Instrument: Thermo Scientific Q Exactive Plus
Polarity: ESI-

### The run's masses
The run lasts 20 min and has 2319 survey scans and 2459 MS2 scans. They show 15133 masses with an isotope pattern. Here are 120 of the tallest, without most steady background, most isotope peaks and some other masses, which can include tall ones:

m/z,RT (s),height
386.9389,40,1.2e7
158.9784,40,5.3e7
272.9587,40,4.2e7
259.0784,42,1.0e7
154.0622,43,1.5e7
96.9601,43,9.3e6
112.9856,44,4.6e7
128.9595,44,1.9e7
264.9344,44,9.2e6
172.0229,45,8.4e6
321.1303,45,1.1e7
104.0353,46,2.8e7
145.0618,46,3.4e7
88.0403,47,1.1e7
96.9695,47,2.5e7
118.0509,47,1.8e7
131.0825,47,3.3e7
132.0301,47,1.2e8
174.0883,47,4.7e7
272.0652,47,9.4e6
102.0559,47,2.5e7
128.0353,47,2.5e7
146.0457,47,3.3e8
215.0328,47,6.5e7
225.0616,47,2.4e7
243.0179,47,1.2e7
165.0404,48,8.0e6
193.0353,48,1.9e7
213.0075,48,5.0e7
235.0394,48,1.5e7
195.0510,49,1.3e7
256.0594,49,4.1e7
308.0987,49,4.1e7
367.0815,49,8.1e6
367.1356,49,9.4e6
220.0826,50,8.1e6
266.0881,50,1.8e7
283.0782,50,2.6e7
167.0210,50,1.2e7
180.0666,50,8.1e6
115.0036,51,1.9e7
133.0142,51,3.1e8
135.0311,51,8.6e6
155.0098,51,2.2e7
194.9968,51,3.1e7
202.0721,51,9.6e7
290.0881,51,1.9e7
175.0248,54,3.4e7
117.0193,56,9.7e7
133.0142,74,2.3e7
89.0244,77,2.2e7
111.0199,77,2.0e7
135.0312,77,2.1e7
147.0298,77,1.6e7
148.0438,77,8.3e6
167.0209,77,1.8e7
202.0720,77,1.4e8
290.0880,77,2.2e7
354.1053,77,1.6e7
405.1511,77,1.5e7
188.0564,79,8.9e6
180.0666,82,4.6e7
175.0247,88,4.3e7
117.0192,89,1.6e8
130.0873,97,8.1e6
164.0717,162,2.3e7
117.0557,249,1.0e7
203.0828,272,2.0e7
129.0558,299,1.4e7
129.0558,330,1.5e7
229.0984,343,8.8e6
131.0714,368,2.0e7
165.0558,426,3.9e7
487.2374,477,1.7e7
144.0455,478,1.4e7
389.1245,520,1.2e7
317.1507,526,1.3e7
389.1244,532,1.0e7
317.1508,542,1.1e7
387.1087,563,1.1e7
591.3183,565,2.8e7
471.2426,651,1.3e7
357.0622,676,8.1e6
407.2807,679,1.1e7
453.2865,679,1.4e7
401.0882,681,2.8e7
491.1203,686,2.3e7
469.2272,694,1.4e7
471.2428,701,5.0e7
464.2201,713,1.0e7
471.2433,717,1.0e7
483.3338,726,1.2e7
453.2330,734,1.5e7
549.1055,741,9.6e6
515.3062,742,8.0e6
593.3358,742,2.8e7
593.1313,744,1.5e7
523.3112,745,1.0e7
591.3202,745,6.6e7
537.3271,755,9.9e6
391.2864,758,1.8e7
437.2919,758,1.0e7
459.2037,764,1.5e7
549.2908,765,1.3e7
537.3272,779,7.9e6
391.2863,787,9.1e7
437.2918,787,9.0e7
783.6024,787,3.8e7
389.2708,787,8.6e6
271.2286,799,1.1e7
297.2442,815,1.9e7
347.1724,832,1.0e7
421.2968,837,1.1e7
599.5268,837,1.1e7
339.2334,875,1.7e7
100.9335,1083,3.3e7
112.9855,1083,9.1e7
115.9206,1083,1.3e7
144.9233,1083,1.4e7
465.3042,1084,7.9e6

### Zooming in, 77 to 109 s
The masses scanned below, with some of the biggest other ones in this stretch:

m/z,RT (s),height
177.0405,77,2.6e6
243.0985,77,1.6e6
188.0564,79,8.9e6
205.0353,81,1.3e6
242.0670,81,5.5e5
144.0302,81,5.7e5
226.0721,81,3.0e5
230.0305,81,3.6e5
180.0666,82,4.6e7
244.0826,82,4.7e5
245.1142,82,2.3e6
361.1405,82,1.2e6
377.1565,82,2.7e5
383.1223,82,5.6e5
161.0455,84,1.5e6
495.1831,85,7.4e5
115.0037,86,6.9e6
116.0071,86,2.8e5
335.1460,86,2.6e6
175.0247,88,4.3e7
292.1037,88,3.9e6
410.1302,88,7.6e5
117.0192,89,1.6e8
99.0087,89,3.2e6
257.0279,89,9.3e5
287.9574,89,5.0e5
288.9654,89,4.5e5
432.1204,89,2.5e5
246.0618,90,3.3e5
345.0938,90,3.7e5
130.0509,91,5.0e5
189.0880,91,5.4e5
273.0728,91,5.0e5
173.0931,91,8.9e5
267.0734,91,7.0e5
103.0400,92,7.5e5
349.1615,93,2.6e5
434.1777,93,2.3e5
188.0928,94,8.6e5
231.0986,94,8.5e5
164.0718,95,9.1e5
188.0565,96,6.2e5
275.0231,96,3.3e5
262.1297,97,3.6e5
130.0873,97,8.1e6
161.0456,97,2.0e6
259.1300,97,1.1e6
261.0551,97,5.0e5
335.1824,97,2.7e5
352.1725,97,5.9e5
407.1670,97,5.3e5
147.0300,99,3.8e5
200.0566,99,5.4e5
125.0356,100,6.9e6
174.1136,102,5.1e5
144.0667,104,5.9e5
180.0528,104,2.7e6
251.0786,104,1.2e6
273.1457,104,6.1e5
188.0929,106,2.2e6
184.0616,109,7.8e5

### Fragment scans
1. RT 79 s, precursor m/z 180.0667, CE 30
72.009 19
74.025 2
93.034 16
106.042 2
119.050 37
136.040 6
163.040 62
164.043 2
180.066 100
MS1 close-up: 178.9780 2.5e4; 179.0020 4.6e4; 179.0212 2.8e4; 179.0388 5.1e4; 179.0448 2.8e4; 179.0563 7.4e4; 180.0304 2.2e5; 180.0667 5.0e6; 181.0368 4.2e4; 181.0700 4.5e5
Level 2: Tyrosine | C9H11NO3 | [M-H]- | NC(Cc1ccc(O)cc1)C(=O)O Isomers are not excluded. Compound class: Organic acids and derivatives / Carboxylic acids and derivatives.
Peak formulas, by exact mass: m/z 72.009 C2H2NO2- | m/z 74.025 C2H4NO2- glycinate | m/z 93.034 C6H5O- from *c1ccc(O)cc1 | m/z 119.050 C8H7O- loss of CH3NO2 | m/z 163.040 C9H7O3- loss of NH3 | m/z 180.066 C9H10NO3- (precursor)

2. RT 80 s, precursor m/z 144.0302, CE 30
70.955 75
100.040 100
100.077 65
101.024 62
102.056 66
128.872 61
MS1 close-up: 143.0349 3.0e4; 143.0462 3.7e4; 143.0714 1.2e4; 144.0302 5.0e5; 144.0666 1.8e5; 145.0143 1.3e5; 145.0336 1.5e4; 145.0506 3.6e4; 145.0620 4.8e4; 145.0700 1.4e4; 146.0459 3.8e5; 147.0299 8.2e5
Best ion formula, uncertain: C5H6NO4-. Some main peaks are unassigned, so the spectrum may be mixed.

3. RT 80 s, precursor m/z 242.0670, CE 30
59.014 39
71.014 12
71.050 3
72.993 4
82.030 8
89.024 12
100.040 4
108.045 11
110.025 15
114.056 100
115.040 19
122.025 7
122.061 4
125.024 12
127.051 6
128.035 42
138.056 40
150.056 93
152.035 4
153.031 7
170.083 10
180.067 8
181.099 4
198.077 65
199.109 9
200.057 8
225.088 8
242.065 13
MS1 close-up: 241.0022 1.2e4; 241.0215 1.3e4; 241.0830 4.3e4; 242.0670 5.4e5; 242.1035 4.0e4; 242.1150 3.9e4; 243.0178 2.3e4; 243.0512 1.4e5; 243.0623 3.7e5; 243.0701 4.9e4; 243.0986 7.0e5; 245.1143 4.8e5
Composition C10H12NO6-; not identified further.
Peak formulas, by exact mass: m/z 59.014 C2H3O2- | m/z 71.014 C3H3O2- | m/z 82.030 C4H4NO- | m/z 89.024 C3H5O3- | m/z 108.045 C6H6NO- | m/z 110.025 C5H4NO2- | m/z 114.056 C5H8NO2- | m/z 115.040 C5H7O3- | m/z 122.025 C6H4NO2- | m/z 122.061 C7H8NO- | m/z 125.024 C6H5O3- | m/z 128.035 C5H6NO3- | m/z 138.056 C7H8NO2- | m/z 150.056 C8H8NO2- loss of C2H4O4 | m/z 152.035 C7H6NO3- loss of C3H6O3 | m/z 170.083 C8H12NO3- loss of C2O3 | m/z 180.067 C9H10NO3- loss of CH2O3 | m/z 198.077 C9H12NO4- loss of CO2 | m/z 200.057 C8H10NO5- loss of C2H2O | m/z 242.065 C10H12NO6- (precursor)

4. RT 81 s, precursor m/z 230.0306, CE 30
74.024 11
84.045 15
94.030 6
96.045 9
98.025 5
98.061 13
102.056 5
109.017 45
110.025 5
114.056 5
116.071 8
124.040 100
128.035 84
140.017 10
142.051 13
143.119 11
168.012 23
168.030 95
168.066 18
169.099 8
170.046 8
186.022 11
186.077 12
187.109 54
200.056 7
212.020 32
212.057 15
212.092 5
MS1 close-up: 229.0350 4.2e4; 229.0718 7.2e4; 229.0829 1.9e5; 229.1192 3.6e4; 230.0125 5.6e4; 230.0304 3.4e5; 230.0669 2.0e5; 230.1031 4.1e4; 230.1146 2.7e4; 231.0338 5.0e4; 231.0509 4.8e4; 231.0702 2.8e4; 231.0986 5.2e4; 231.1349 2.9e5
Likely formula C8H9NO7 ([M-H]-, ion C8H8NO7-). Class: Carboxylic acids and derivatives. The spectrum may be mixed.
Peak formulas, by exact mass: m/z 74.024 C2H4NO2- | m/z 84.045 C4H6NO- | m/z 94.030 C5H4NO- | m/z 96.045 C5H6NO- | m/z 98.025 C4H4NO2- | m/z 98.061 C5H8NO- | m/z 109.017 C5H3NO2-• | m/z 110.025 C5H4NO2- | m/z 114.056 C5H8NO2- | m/z 124.040 C6H6NO2- | m/z 128.035 C5H6NO3- | m/z 142.051 C6H8NO3- loss of C2O4 | m/z 168.030 C7H6NO4- loss of CH2O3 | m/z 212.020 C8H6NO6- loss of H2O

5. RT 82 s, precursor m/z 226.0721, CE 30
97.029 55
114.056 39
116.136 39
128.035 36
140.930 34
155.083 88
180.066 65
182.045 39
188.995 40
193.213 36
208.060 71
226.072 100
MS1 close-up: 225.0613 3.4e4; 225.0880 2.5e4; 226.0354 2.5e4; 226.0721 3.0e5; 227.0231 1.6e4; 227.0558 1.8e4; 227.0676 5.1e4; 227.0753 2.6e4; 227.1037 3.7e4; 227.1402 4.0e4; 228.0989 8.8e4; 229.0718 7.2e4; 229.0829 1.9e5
Appears at about the same time as scan 1, and the two masses fit one molecule, C9H11NO3, as [M-H]- there and [M+HCOO]- here. So this ion is probably C10H12NO5-.

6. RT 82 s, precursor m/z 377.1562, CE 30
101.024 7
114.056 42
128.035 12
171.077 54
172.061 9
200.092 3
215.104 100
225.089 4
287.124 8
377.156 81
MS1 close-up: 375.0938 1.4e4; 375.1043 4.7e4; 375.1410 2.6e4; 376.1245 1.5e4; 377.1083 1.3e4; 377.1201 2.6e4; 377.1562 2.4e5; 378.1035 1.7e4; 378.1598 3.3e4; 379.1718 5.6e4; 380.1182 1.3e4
Likely formula C15H26N2O9 ([M-H]-, ion C15H25N2O9-). Class: Carboxylic acids and derivatives.
Peak formulas, by exact mass: m/z 101.024 C4H5O3- | m/z 114.056 C5H8NO2- | m/z 128.035 C5H6NO3- | m/z 171.077 C7H11N2O3- | m/z 172.061 C7H10NO4- | m/z 215.104 C9H15N2O4- | m/z 287.124 C12H19N2O6- loss of C3H6O3 | m/z 377.156 C15H25N2O9- (precursor)
Possible structures for C15H26N2O9 [M-H]- (probability): CC(O)C(NC(=O)C1CCCN1CC(=O)C(O)C(O)C(O)CO)C(=O)O (in silico): 0.10 | CC(O)C(NCC(=O)C(O)C(O)C(O)CO)C(=O)N1CCCC1C(=O)O (in silico): 0.04 | none of these: 0.86

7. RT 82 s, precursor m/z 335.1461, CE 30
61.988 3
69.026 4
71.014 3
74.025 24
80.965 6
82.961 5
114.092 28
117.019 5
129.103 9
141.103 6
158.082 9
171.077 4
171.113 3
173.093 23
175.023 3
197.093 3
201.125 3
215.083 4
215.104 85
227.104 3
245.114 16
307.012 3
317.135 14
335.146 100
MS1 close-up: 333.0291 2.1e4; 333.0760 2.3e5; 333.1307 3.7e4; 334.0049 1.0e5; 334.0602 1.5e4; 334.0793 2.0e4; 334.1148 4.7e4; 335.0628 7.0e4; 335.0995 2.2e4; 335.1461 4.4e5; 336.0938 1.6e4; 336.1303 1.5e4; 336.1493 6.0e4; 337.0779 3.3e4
Composition C13H23N2O8-; not identified further. Class: Carboxylic acids and derivatives.
Peak formulas, by exact mass: m/z 74.025 C2H4NO2- | m/z 114.092 C6H12NO- | m/z 117.019 C4H5O4- | m/z 129.103 C6H13N2O- | m/z 141.103 C7H13N2O- | m/z 158.082 C7H12NO3- | m/z 171.077 C7H11N2O3- | m/z 173.093 C7H13N2O3- | m/z 215.083 C12H11N2O2- | m/z 215.104 C9H15N2O4- | m/z 245.114 C10H17N2O5- loss of C3H6O3 | m/z 317.135 C13H21N2O7- loss of H2O | m/z 335.146 C13H23N2O8- (precursor)

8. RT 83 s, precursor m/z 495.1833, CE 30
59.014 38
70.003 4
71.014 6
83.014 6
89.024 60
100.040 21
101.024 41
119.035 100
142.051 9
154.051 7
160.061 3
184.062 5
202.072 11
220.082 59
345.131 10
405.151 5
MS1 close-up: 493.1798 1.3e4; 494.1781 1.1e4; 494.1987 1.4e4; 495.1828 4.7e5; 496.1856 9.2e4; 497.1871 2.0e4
Composition C19H31N2O13-; not identified further. Class: Organooxygen compounds.
Peak formulas, by exact mass: m/z 59.014 C2H3O2- | m/z 71.014 C3H3O2- | m/z 83.014 C4H3O2- | m/z 89.024 C3H5O3- | m/z 100.040 C4H6NO2- | m/z 101.024 C4H5O3- | m/z 119.035 C4H7O4- | m/z 142.051 C6H8NO3- | m/z 154.051 C7H8NO3- | m/z 202.072 C8H12NO5- | m/z 220.082 C8H14NO6- | m/z 345.131 C14H21N2O8- | m/z 405.151 C16H25N2O10- loss of C3H6O3

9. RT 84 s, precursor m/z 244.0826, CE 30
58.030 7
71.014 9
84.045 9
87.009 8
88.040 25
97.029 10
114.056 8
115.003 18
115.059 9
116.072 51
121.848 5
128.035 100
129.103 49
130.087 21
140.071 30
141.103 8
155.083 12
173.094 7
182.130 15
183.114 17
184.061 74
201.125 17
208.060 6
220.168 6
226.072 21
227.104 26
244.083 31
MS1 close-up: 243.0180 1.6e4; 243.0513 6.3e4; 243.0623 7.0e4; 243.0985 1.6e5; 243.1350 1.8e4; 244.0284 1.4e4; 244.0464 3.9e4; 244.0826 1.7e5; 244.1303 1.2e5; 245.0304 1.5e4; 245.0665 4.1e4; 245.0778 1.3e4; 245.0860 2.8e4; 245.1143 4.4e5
Best ion formula, uncertain: C10H14NO6-. The spectrum may be mixed.
Peak formulas, by exact mass: m/z 58.030 C2H4NO- | m/z 71.014 C3H3O2- | m/z 84.045 C4H6NO- | m/z 87.009 C3H3O3- | m/z 88.040 C3H6NO2- | m/z 97.029 C5H5O2- | m/z 114.056 C5H8NO2- | m/z 115.003 C4H3O4- | m/z 116.072 C5H10NO2- | m/z 128.035 C5H6NO3- | m/z 130.087 C6H12NO2- | m/z 140.071 C7H10NO2- | m/z 184.061 C8H10NO4- loss of C2H4O2 | m/z 208.060 C10H10NO4- loss of 2 H2O | m/z 226.072 C10H12NO5- loss of H2O | m/z 244.083 C10H14NO6- (precursor)

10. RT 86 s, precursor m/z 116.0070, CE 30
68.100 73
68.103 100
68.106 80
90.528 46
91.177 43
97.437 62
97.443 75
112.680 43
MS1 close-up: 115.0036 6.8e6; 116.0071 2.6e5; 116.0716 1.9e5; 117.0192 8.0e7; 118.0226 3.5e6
Best ion formula, uncertain: C4H3O4-. The selected precursor is its M+1 isotope peak.

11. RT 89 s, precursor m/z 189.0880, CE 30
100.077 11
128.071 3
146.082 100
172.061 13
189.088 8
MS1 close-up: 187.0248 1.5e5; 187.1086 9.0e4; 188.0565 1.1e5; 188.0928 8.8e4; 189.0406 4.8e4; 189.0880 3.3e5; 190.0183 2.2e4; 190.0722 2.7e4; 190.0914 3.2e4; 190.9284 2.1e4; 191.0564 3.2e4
Likely formula C7H14N2O4 ([M-H]-, ion C7H13N2O4-). Class: Carboxylic acids and derivatives.
Peak formulas, by exact mass: m/z 100.077 C5H10NO- loss of C2H3NO3 | m/z 146.082 C6H12NO3- loss of HNCO | m/z 172.061 C7H10NO4- loss of NH3 | m/z 189.088 C7H13N2O4- (precursor)

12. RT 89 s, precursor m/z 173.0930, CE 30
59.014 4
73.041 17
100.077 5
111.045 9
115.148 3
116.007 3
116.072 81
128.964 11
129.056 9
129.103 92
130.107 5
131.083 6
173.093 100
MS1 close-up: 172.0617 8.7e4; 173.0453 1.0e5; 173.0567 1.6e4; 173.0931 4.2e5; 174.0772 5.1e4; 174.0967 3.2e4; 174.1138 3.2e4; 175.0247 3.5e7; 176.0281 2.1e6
Composition C7H13N2O3-; not identified further. Class: Carboxylic acids and derivatives.
Peak formulas, by exact mass: m/z 59.014 C2H3O2- | m/z 73.041 C2H5N2O- | m/z 100.077 C5H10NO- loss of C2H3NO2 | m/z 111.045 C6H7O2- loss of CH6N2O | m/z 116.072 C5H10NO2- loss of C2H3NO | m/z 129.056 C6H9O3- loss of CH4N2 | m/z 129.103 C6H13N2O- loss of CO2 | m/z 131.083 C5H11N2O2- loss of C2H2O | m/z 173.093 C7H13N2O3- (precursor)

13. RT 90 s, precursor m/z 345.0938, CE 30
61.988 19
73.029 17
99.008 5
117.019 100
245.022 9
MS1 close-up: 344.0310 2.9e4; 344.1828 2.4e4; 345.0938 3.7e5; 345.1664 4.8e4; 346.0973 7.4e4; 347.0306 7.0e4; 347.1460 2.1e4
Best ion formula, uncertain: C13H17N2O9-. Another ion of the same compound would help confirm this.
Peak formulas, by exact mass: m/z 73.029 C3H5O2- | m/z 99.008 C4H3O3- | m/z 117.019 C4H5O4-

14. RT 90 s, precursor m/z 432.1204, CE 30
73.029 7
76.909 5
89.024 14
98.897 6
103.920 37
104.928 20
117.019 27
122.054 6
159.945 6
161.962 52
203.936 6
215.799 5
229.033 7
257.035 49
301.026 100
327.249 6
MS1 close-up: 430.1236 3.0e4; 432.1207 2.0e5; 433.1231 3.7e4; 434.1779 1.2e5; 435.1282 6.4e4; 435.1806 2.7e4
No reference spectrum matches. Formula: undetermined.

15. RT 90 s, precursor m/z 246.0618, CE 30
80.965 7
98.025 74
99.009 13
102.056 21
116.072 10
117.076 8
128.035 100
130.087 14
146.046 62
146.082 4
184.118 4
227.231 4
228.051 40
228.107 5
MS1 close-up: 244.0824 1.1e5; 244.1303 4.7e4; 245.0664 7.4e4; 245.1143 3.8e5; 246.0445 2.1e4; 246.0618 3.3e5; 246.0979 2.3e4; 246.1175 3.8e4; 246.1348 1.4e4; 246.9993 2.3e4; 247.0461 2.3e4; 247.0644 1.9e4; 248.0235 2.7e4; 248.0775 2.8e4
Composition C9H12NO7-; not identified further. Class: Carboxylic acids and derivatives.
Peak formulas, by exact mass: m/z 98.025 C4H4NO2- | m/z 99.009 C4H3O3- | m/z 102.056 C4H8NO2- | m/z 116.072 C5H10NO2- | m/z 128.035 C5H6NO3- | m/z 130.087 C6H12NO2- | m/z 146.046 C5H8NO4- | m/z 146.082 C6H12NO3- loss of C3O4 | m/z 228.051 C9H10NO6- loss of H2O

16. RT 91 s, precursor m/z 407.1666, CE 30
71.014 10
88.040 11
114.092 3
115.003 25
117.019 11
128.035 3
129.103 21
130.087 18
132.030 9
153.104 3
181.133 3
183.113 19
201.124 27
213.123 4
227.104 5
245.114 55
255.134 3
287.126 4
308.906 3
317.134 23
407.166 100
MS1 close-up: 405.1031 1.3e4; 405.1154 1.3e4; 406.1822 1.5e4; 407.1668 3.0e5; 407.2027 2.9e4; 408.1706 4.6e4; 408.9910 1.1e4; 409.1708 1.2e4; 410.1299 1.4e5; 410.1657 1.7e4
Likely formula C16H28N2O10 ([M-H]-, ion C16H27N2O10-). Class: Carboxylic acids and derivatives.
Peak formulas, by exact mass: m/z 71.014 C3H3O2- | m/z 88.040 C3H6NO2- | m/z 114.092 C6H12NO- | m/z 115.003 C4H3O4- | m/z 117.019 C4H5O4- | m/z 128.035 C5H6NO3- | m/z 129.103 C6H13N2O- | m/z 130.087 C6H12NO2- | m/z 132.030 C4H6NO4- | m/z 153.104 C8H13N2O- | m/z 181.133 C10H17N2O- | m/z 183.113 C9H15N2O2- | m/z 201.124 C9H17N2O3- | m/z 227.104 C10H15N2O4- | m/z 245.114 C10H17N2O5- | m/z 255.134 C12H19N2O4- | m/z 317.134 C13H21N2O7- loss of C3H6O3 | m/z 407.166 C16H27N2O10- (precursor)
Possible structures for C16H28N2O10 [M-H]- (probability): N-(1-deoxyfructos-1-yl)-isoleucyl-aspartate, CCC(C)C(NCC1(O)OCC(O)C(O)C1O)C(=O)NC(CC(=O)O)C(=O)O: 0.18 | none of these: 0.82

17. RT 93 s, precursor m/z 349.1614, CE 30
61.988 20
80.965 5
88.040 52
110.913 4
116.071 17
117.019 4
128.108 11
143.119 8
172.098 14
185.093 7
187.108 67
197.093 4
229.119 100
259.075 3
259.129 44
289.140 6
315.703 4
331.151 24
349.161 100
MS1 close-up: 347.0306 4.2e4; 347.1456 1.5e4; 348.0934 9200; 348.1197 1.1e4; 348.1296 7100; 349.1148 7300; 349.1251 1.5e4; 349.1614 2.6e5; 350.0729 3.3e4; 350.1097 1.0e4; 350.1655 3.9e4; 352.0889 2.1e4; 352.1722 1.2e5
Composition C14H25N2O8-; not identified further.
Peak formulas, by exact mass: m/z 88.040 C3H6NO2- | m/z 116.071 C5H10NO2- | m/z 117.019 C4H5O4- | m/z 128.108 C7H14NO- | m/z 143.119 C7H15N2O- | m/z 172.098 C8H14NO3- | m/z 185.093 C8H13N2O3- | m/z 187.108 C8H15N2O3- | m/z 229.119 C10H17N2O4- | m/z 259.129 C11H19N2O5- loss of C3H6O3 | m/z 289.140 C12H21N2O6- loss of C2H4O2 | m/z 331.151 C14H23N2O7- loss of H2O | m/z 349.161 C14H25N2O8- (precursor)

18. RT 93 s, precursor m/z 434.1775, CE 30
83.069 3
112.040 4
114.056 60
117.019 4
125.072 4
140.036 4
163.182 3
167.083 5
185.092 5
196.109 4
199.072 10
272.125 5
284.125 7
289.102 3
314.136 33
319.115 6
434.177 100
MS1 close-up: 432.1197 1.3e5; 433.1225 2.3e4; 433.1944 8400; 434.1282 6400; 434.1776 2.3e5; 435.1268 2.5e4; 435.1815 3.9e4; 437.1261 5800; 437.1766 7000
Likely formula C17H29N3O10 ([M-H]-, ion C17H28N3O10-).
Peak formulas, by exact mass: m/z 112.040 C5H6NO2- | m/z 114.056 C5H8NO2- | m/z 117.019 C4H5O4- | m/z 125.072 C6H9N2O- | m/z 140.036 C6H6NO3- | m/z 167.083 C8H11N2O2- | m/z 196.109 C9H14N3O2- | m/z 199.072 C8H11N2O4- | m/z 272.125 C11H18N3O5- | m/z 284.125 C12H18N3O5- | m/z 314.136 C13H20N3O6- | m/z 319.115 C12H19N2O8- | m/z 434.177 C17H28N3O10- (precursor)

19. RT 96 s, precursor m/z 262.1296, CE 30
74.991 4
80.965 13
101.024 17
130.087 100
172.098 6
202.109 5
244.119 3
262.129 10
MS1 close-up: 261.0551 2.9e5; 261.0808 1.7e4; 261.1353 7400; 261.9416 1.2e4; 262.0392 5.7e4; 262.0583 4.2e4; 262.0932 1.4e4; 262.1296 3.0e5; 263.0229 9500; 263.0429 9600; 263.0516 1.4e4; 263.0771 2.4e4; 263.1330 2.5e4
Likely formula C11H21NO6 ([M-H]-, ion C11H20NO6-). Class: Carboxylic acids and derivatives.
Peak formulas, by exact mass: m/z 101.024 C4H5O3- | m/z 130.087 C6H12NO2- | m/z 172.098 C8H14NO3- loss of C3H6O3 | m/z 202.109 C9H16NO4- loss of C2H4O2 | m/z 262.129 C11H20NO6- (precursor)
Possible structures for C11H21NO6 [M-H]- (probability): CC(C)CC(NCC(=O)C(O)C(O)CO)C(=O)O: 0.17 | CCC(C)C(NCC(=O)C(O)C(O)CO)C(=O)O: 0.05 | none of these: 0.78

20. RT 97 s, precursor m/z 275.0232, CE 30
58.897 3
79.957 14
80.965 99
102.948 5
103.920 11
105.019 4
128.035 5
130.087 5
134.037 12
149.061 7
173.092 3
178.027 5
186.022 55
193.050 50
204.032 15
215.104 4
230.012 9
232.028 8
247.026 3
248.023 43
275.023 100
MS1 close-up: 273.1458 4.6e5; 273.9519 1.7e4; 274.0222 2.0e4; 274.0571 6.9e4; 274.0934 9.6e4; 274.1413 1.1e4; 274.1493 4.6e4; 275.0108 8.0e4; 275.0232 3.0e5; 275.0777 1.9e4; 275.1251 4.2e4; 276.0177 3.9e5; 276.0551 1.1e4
Best ion formula, uncertain: C10H11O7S-.
Peak formulas, by exact mass: m/z 80.965 HO3S- | m/z 134.037 C8H6O2-• | m/z 149.061 C9H9O2- | m/z 193.050 C10H9O4- loss of H2O3S | m/z 275.023 C10H11O7S- (precursor)

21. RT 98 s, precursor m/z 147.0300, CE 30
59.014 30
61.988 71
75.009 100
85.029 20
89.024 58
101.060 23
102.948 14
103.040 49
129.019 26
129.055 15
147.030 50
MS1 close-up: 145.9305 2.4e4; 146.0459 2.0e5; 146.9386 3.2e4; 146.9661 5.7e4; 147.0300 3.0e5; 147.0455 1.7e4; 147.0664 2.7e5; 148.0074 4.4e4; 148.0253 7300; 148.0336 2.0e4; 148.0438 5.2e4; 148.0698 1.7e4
Composition C5H7O5-; not identified further.
Peak formulas, by exact mass: m/z 59.014 C2H3O2- loss of C3H4O3 | m/z 75.009 C2H3O3- loss of C3H4O2 | m/z 85.029 C4H5O2- loss of CH2O3 | m/z 89.024 C3H5O3- loss of C2H2O2 | m/z 103.040 C4H7O3- loss of CO2 | m/z 129.019 C5H5O4- loss of H2O | m/z 147.030 C5H7O5- (precursor)

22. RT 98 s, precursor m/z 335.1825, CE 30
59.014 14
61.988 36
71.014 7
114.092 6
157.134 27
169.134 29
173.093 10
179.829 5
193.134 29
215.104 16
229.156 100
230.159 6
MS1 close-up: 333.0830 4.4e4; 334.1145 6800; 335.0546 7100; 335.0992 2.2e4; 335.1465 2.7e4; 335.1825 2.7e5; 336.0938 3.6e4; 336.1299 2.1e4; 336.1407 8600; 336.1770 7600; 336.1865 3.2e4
Precursor ion composition C14H27N2O7-; no structure assigned.
Peak formulas, by exact mass: m/z 59.014 C2H3O2- | m/z 71.014 C3H3O2- | m/z 114.092 C6H12NO- | m/z 157.134 C8H17N2O- | m/z 169.134 C9H17N2O- | m/z 173.093 C7H13N2O3- | m/z 193.134 C11H17N2O- | m/z 215.104 C9H15N2O4- | m/z 229.156 C11H21N2O3-

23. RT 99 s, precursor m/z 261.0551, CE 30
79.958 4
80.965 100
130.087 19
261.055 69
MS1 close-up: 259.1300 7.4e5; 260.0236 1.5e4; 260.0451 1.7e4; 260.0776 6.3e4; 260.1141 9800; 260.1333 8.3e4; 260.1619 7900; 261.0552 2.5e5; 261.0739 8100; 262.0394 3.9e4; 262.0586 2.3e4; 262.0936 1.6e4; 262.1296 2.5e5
Best ion formula, uncertain: C9H13N2O5S-.
Peak formulas, by exact mass: m/z 80.965 HO3S- | m/z 130.087 C6H12NO2- | m/z 261.055 C9H13N2O5S- (precursor)

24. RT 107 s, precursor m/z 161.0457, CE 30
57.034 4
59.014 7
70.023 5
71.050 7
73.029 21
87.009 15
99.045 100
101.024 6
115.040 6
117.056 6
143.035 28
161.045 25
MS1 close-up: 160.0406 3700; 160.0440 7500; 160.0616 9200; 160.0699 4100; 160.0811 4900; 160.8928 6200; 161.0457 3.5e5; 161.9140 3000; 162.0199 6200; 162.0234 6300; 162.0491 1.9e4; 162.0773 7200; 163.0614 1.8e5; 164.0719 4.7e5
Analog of Malic acid (O=C(O)CC(O)C(=O)O); mass difference +28.0313, +C2H4. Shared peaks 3, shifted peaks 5. Likely C6H10O5, observed as [M-H]-. The formula is firmer than the structure.
Peak formulas, by exact mass: m/z 59.014 C2H3O2- | m/z 71.050 C4H7O- loss of C2H2O4 | m/z 87.009 C3H3O3- loss of C3H6O2 | m/z 99.045 C5H7O2- loss of CH2O3 | m/z 101.024 C4H5O3- loss of C2H4O2 | m/z 115.040 C5H7O3- loss of CH2O2 | m/z 117.056 C5H9O3- loss of CO2 | m/z 143.035 C6H7O4- loss of H2O | m/z 161.045 C6H9O5- (precursor)

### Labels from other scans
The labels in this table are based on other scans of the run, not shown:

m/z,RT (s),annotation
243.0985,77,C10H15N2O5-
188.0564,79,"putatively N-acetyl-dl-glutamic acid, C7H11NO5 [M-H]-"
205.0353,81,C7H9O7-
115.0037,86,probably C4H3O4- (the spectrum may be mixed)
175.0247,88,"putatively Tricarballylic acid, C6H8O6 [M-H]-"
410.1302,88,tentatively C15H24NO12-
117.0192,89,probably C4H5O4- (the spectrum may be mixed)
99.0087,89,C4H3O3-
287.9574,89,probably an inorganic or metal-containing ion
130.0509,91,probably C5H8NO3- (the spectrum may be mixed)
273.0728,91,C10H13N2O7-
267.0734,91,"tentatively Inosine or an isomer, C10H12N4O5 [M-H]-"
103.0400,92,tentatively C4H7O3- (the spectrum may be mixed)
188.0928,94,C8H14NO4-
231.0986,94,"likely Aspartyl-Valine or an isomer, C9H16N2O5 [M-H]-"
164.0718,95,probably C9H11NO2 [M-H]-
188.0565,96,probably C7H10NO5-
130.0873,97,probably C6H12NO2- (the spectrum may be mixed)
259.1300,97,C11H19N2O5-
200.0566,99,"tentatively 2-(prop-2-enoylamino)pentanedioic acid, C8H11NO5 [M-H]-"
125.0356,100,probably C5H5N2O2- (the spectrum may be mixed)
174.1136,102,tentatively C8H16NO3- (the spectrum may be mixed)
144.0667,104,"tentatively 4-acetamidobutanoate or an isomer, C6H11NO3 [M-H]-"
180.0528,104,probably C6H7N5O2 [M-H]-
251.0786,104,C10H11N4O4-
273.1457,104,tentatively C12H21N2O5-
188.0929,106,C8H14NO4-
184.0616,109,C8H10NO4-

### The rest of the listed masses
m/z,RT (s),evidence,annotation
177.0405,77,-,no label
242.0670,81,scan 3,C10H12NO6-
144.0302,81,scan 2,tentatively C5H6NO4- (the spectrum may be mixed)
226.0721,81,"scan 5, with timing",probably [M+HCOO]- of the molecule that gives 180.0666 (putatively Tyrosine)
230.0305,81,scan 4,probably C8H9NO7 [M-H]- (the spectrum may be mixed)
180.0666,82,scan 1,"putatively Tyrosine, C9H11NO3 [M-H]-"
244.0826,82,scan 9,tentatively C10H14NO6- (the spectrum may be mixed)
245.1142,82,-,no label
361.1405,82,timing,probably [2M-H]- of the molecule that gives 180.0666 (putatively Tyrosine)
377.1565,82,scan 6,probably C15H26N2O9 [M-H]-
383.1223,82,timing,probably [2M+Na-2H]- of the molecule that gives 180.0666 (putatively Tyrosine)
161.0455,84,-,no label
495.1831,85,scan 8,C19H31N2O13-
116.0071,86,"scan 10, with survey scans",probably an isotope peak of 115.0037
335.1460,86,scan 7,C13H23N2O8-
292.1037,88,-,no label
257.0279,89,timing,probably [M-H+CH3COONa]- of the molecule that gives 175.0247 (putatively Tricarballylic acid)
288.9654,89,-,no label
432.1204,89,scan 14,no label
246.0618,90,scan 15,C9H12NO7-
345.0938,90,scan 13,tentatively C13H17N2O9-
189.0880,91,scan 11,probably C7H14N2O4 [M-H]-
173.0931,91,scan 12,C7H13N2O3-
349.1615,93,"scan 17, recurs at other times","C14H25N2O8- (perhaps background, or a peak's tail)"
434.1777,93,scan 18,probably C17H29N3O10 [M-H]-
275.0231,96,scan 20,tentatively C10H11O7S-
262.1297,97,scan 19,probably C11H21NO6 [M-H]-
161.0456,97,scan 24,probably C6H10O5 [M-H]-
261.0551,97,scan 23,tentatively C9H13N2O5S-
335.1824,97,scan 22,C14H27N2O7-
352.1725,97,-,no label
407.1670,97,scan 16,probably C16H28N2O10 [M-H]-
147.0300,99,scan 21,C5H7O5-

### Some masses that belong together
- At 82 s, 4 masses probably come from one molecule, putatively Tyrosine (C9H11NO3): 180.0666 [M-H]-, 226.0721 [M+HCOO]-, 361.1405 [2M-H]- and 383.1223 [2M+Na-2H]-.
- At 88 s, 2 masses probably come from one molecule, putatively Tricarballylic acid (C6H8O6): 175.0247 [M-H]- and 257.0279 [M-H+CH3COONa]-.